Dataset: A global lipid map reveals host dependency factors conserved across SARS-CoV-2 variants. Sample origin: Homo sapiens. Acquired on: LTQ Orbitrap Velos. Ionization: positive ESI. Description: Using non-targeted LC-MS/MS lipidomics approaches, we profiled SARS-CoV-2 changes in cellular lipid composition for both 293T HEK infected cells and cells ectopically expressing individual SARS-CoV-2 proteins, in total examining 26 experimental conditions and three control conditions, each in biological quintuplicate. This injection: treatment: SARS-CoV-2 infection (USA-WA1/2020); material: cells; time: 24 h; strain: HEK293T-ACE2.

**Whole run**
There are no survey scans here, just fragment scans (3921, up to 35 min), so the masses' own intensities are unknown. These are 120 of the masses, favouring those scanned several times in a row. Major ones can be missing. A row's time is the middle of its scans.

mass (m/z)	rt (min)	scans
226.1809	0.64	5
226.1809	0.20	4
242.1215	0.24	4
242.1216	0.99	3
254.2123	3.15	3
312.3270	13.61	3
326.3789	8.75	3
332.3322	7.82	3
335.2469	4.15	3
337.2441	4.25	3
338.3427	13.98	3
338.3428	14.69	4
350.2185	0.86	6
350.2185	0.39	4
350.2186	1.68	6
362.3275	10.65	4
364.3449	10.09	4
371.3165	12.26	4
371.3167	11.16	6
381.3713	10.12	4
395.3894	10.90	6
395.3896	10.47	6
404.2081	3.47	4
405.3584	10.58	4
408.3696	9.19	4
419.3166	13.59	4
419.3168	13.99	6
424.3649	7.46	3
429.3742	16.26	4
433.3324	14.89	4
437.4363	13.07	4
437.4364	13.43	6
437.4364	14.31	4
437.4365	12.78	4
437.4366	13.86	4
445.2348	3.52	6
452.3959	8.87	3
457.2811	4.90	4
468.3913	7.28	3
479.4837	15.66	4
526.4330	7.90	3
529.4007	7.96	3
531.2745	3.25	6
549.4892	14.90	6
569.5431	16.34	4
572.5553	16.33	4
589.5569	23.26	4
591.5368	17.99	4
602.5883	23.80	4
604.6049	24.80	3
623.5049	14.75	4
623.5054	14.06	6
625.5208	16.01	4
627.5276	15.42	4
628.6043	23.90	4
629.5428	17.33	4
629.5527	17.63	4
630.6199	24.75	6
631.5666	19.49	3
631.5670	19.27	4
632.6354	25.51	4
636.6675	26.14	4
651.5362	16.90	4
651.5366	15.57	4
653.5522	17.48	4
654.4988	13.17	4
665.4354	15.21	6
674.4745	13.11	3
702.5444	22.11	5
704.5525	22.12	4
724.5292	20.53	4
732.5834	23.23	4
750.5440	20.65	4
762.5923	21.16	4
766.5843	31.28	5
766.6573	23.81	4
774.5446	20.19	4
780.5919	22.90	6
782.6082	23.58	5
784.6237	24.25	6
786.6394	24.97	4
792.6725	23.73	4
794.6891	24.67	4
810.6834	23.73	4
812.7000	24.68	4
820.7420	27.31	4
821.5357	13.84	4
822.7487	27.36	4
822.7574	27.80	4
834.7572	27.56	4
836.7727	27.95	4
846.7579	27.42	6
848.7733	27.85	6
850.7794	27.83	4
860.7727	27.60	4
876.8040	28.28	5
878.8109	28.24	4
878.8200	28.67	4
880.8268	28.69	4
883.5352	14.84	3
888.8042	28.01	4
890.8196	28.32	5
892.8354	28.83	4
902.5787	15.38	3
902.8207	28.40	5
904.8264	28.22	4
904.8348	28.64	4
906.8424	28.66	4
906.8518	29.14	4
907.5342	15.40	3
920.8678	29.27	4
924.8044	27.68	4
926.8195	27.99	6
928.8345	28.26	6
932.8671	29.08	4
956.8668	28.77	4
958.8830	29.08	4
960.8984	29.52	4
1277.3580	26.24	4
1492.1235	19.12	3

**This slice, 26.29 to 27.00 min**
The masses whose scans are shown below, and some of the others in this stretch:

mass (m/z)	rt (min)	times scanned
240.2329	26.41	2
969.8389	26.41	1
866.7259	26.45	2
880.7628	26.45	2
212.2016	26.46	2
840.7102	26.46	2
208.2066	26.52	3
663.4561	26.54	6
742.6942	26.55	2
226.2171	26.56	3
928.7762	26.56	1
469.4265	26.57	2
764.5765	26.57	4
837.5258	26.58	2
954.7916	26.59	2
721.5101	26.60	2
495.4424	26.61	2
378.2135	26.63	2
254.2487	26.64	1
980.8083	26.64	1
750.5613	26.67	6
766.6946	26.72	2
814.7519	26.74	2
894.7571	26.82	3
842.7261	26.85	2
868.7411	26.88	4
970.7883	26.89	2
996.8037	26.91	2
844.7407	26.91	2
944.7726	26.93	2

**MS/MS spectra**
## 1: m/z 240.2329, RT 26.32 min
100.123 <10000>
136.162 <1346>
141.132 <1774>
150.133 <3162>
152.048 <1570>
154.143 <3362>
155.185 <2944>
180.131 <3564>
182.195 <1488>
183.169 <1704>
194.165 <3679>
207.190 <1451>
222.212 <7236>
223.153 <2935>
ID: Ion formula probably C15H30NO+. This scan alone may not settle the call. Much of the strong signal is not assigned to this ion.

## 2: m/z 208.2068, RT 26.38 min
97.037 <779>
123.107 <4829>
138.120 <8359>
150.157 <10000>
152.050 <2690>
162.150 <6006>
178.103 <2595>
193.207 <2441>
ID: Ion formula probably C14H26N+. This scan alone may not settle the call. Much of the strong signal is not assigned to this ion.

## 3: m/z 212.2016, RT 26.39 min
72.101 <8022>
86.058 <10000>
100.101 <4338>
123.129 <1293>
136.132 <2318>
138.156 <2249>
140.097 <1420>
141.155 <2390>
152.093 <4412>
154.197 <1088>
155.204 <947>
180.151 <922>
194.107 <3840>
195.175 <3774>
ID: Neutral losses: NH3 to 195.175. Ion formula probably C13H26NO+. Much of the strong signal is not assigned to this ion.

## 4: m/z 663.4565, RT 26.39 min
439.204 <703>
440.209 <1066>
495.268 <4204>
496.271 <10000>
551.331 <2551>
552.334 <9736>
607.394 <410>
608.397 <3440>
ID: Likely Tris(2,4-di-tert-butylphenyl)phosphate, CC(C)(C)c1ccc(OP(=O)(Oc2ccc(C(C)(C)C)cc2C(C)(C)C)Oc2ccc(C(C)(C)C)cc2C(C)(C)C)c(C(C)(C)C)c1 (C42H63O4P, [M+H]+).

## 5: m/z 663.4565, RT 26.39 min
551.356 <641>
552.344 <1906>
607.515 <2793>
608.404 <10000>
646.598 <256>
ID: Composition C42H64O4P+; not identified further. This scan alone may not settle the call.

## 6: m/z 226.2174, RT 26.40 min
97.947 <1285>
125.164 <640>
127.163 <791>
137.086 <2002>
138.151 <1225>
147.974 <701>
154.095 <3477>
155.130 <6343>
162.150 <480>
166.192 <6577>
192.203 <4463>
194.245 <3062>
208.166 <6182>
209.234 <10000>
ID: Ion formula probably C14H28NO+. This scan alone may not settle the call. Much of the strong signal is not assigned to this ion.

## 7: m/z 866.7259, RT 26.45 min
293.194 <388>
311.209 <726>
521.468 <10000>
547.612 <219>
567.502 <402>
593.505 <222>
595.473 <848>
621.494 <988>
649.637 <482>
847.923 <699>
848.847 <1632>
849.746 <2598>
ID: Assigned ions: 595.473 C39H63O4+, 567.502 C35H67O5+. Composition C55H96NO6+; not identified further.

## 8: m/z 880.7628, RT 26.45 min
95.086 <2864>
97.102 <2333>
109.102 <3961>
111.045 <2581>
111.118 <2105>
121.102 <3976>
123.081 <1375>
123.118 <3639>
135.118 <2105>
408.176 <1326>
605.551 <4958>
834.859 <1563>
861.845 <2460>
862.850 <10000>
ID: Low-mass fragments fit 123.118 C9H15+, 121.102 C9H13+, 111.045 C6H7O2+, 109.102 C8H13+, 95.086 C7H11+.

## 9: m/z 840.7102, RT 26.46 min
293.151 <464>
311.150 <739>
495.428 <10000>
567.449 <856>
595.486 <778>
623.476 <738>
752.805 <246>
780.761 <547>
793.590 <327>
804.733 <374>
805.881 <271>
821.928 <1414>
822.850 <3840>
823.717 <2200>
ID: Ion formula probably C53H94NO6+. (p = 0.74) Likely class: Glycerolipids.

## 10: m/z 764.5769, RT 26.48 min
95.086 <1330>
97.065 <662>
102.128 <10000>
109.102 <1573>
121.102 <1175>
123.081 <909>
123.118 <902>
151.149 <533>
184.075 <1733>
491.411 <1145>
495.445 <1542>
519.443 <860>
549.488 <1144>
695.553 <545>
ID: Low-mass fragments fit 123.081 C8H11O+, 121.102 C9H13+, 109.102 C8H13+, 102.128 C6H16N+, 95.086 C7H11+.

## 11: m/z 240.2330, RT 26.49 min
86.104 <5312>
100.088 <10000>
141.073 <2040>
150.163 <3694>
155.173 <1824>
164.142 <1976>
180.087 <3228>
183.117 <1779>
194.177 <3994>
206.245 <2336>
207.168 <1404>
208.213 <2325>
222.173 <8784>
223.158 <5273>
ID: Ion formula probably C15H30NO+. This scan alone may not settle the call. Much of the strong signal is not assigned to this ion.

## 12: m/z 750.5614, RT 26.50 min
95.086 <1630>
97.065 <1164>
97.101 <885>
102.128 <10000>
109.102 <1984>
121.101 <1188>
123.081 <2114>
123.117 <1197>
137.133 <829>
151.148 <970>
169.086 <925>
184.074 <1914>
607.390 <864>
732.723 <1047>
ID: Low-mass fragments fit 123.117 C9H15+, 123.081 C8H11O+, 109.102 C8H13+, 102.128 C6H16N+, 95.086 C7H11+.

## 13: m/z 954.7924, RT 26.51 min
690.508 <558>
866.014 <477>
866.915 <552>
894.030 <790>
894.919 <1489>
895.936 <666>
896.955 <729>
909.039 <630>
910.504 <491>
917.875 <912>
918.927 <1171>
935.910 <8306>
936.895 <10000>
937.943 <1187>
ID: Ion formula probably C56H109NO8P+. This ion alone may not settle the call. Much of the strong signal is not assigned to this ion.

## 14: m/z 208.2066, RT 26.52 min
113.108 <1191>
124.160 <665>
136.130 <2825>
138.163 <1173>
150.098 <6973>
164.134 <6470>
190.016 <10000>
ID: Ion formula probably C14H26N+. Much of the strong signal is not assigned to this ion.

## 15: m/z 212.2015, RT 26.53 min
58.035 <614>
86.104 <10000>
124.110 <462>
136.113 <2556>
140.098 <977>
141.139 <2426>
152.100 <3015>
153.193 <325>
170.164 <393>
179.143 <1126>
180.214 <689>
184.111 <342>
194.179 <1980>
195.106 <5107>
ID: Ion formula probably C13H26NO+. This scan alone may not settle the call. Much of the strong signal is not assigned to this ion.

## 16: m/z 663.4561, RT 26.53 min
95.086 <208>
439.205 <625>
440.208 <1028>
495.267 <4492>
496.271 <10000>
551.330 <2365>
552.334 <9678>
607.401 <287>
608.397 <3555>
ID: Assigned product ions: 551.330 C34H48O4P+, 495.267 C30H40O4P+. Likely Tris(2,4-di-tert-butylphenyl)phosphate, CC(C)(C)c1ccc(OP(=O)(Oc2ccc(C(C)(C)C)cc2C(C)(C)C)Oc2ccc(C(C)(C)C)cc2C(C)(C)C)c(C(C)(C)C)c1 (C42H63O4P, [M+H]+).

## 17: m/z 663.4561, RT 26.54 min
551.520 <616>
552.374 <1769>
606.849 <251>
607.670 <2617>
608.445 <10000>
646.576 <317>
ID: Composition C42H64O4P+; not identified further. This scan alone may not settle the call. Much of the strong signal is not assigned to this ion.

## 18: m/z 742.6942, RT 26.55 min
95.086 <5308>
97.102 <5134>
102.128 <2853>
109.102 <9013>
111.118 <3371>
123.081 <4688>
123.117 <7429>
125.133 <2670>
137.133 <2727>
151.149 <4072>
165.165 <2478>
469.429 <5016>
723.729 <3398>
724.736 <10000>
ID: Fragments: 123.117 C9H15+, 109.102 C8H13+, 95.086 C7H11+. Ion formula probably C45H92NO6+. (p = 0.71)

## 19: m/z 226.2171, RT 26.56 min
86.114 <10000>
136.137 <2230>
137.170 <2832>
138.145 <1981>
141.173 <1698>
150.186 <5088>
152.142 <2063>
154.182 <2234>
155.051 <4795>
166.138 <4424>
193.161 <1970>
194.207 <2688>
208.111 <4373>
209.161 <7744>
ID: Composition C14H28NO+; not identified further. This scan alone may not settle the call. Much of the strong signal is not assigned to this ion.

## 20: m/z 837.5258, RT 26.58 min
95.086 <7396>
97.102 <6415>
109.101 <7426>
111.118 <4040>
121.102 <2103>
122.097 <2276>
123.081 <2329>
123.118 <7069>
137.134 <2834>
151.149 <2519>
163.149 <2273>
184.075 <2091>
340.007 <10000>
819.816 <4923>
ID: Low-mass fragments fit 123.118 C9H15+, 111.118 C8H15+, 109.101 C8H13+, 97.102 C7H13+, 95.086 C7H11+.

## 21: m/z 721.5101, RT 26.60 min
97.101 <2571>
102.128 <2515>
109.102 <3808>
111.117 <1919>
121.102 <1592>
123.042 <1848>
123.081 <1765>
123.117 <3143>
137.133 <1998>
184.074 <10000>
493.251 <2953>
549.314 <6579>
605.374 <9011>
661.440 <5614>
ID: Low-mass fragments fit 137.133 C10H17+, 123.117 C9H15+, 109.102 C8H13+, 102.128 C6H16N+, 97.101 C7H13+.

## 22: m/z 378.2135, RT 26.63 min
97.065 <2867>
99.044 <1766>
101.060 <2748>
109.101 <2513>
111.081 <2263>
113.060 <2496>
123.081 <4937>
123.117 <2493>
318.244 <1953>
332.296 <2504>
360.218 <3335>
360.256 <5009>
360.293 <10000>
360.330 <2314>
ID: Ion formula probably C17H32NO8+. The call may need more than this one scan. (p = 0.54).
Candidates for C17H28O8 [M+NH4]+, with the chance of each: C(OCC(COCC1CO1)(COCC1CO1)COCC1CO1)C1CO1, p=0.11 | not listed, p=0.89

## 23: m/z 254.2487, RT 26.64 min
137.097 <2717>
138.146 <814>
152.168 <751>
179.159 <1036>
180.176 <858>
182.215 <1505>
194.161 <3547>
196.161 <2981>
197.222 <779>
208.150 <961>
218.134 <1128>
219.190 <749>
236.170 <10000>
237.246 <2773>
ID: No annotation.

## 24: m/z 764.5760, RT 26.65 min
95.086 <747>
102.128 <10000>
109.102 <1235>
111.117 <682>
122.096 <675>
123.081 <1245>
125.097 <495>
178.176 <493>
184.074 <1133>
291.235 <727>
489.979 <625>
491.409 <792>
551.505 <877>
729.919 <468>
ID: Low-mass fragments fit 123.081 C8H11O+, 111.117 C8H15+, 109.102 C8H13+, 102.128 C6H16N+, 95.086 C7H11+.

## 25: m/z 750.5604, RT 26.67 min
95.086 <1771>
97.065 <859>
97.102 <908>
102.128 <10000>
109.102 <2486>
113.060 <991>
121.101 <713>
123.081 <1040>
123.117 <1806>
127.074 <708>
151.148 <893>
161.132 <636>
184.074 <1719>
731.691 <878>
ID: Low-mass fragments fit 123.117 C9H15+, 123.081 C8H11O+, 109.102 C8H13+, 102.128 C6H16N+, 95.086 C7H11+.

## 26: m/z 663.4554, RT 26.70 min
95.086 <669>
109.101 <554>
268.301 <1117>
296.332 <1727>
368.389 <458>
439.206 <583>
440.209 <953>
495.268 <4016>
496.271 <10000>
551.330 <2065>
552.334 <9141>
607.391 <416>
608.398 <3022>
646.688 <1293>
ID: Likely Tris(2,4-di-tert-butylphenyl)phosphate, CC(C)(C)c1ccc(OP(=O)(Oc2ccc(C(C)(C)C)cc2C(C)(C)C)Oc2ccc(C(C)(C)C)cc2C(C)(C)C)c(C(C)(C)C)c1 (C42H63O4P, [M+H]+).

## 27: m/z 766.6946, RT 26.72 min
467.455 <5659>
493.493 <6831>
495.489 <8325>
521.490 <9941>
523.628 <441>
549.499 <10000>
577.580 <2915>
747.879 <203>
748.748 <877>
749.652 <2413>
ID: Ion formula probably C47H92NO6+.

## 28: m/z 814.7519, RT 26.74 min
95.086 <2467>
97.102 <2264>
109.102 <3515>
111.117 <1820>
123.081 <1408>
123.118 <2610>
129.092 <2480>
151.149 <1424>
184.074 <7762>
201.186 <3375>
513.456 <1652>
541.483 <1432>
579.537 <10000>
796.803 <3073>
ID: Low-mass fragments fit 129.092 C7H13O2+, 123.118 C9H15+, 109.102 C8H13+, 97.102 C7H13+, 95.086 C7H11+.

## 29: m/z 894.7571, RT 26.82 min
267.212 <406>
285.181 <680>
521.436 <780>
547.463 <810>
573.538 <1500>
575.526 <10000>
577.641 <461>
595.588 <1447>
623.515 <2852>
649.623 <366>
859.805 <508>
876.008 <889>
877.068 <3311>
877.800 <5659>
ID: Fragments: 575.526 C34H71O6+, 521.436 C36H57O2+, 267.212 C20H27+. Composition C57H100NO6+; not identified further. (p = 0.94) Likely class: Glycerolipids.

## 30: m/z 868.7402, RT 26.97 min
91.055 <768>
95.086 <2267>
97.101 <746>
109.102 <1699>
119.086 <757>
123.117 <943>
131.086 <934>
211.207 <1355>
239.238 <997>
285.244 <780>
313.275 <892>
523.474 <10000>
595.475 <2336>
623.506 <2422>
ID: Assigned product ions: 623.506 C41H67O4+, 595.475 C39H63O4+, 523.474 C33H63O4+. triacylglycerol; TG 52:6; C55H94O6; [M+NH4]+.

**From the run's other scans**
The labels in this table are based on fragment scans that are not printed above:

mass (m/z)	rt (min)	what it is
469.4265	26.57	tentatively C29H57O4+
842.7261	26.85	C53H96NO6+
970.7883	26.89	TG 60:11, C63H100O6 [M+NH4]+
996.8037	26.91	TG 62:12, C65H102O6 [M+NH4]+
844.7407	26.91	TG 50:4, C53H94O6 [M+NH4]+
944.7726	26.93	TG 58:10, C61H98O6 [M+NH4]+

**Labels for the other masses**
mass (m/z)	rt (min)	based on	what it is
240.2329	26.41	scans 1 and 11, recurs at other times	tentatively C15H30NO+ (the spectrum may be mixed) (perhaps background, or a peak's tail)
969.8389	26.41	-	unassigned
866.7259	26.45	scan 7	probably C55H96NO6+
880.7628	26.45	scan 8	unassigned
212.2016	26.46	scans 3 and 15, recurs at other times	tentatively C13H26NO+ (the spectrum may be mixed) (perhaps background, or a peak's tail)
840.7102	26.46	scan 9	tentatively C53H94NO6+
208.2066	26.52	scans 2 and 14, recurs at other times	tentatively C14H26N+ (the spectrum may be mixed) (perhaps background, or a peak's tail)
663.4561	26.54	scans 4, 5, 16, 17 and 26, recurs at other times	likely Tris(2,4-di-tert-butylphenyl)phosphate, C42H63O4P [M+H]+, usually a lab contaminant (perhaps background, or a peak's tail)
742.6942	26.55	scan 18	tentatively C45H92NO6+
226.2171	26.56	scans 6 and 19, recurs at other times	tentatively C14H28NO+ (the spectrum may be mixed) (perhaps background, or a peak's tail)
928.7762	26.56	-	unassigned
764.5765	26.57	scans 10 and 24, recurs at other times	unassigned (perhaps background, or a peak's tail)
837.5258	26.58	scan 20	unassigned
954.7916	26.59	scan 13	tentatively C56H109NO8P+ (the spectrum may be mixed)
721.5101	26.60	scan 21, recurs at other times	unassigned (perhaps background, or a peak's tail)
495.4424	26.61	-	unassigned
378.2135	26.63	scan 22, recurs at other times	tentatively C17H32NO8+ (perhaps background, or a peak's tail)
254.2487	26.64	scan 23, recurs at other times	unassigned (perhaps background, or a peak's tail)
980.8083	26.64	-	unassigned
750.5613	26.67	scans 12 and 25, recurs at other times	unassigned (perhaps background, or a peak's tail)
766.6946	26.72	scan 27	tentatively C47H92NO6+
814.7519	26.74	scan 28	unassigned
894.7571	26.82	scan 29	C57H100NO6+
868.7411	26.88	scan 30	TG 52:6, C55H94O6 [M+NH4]+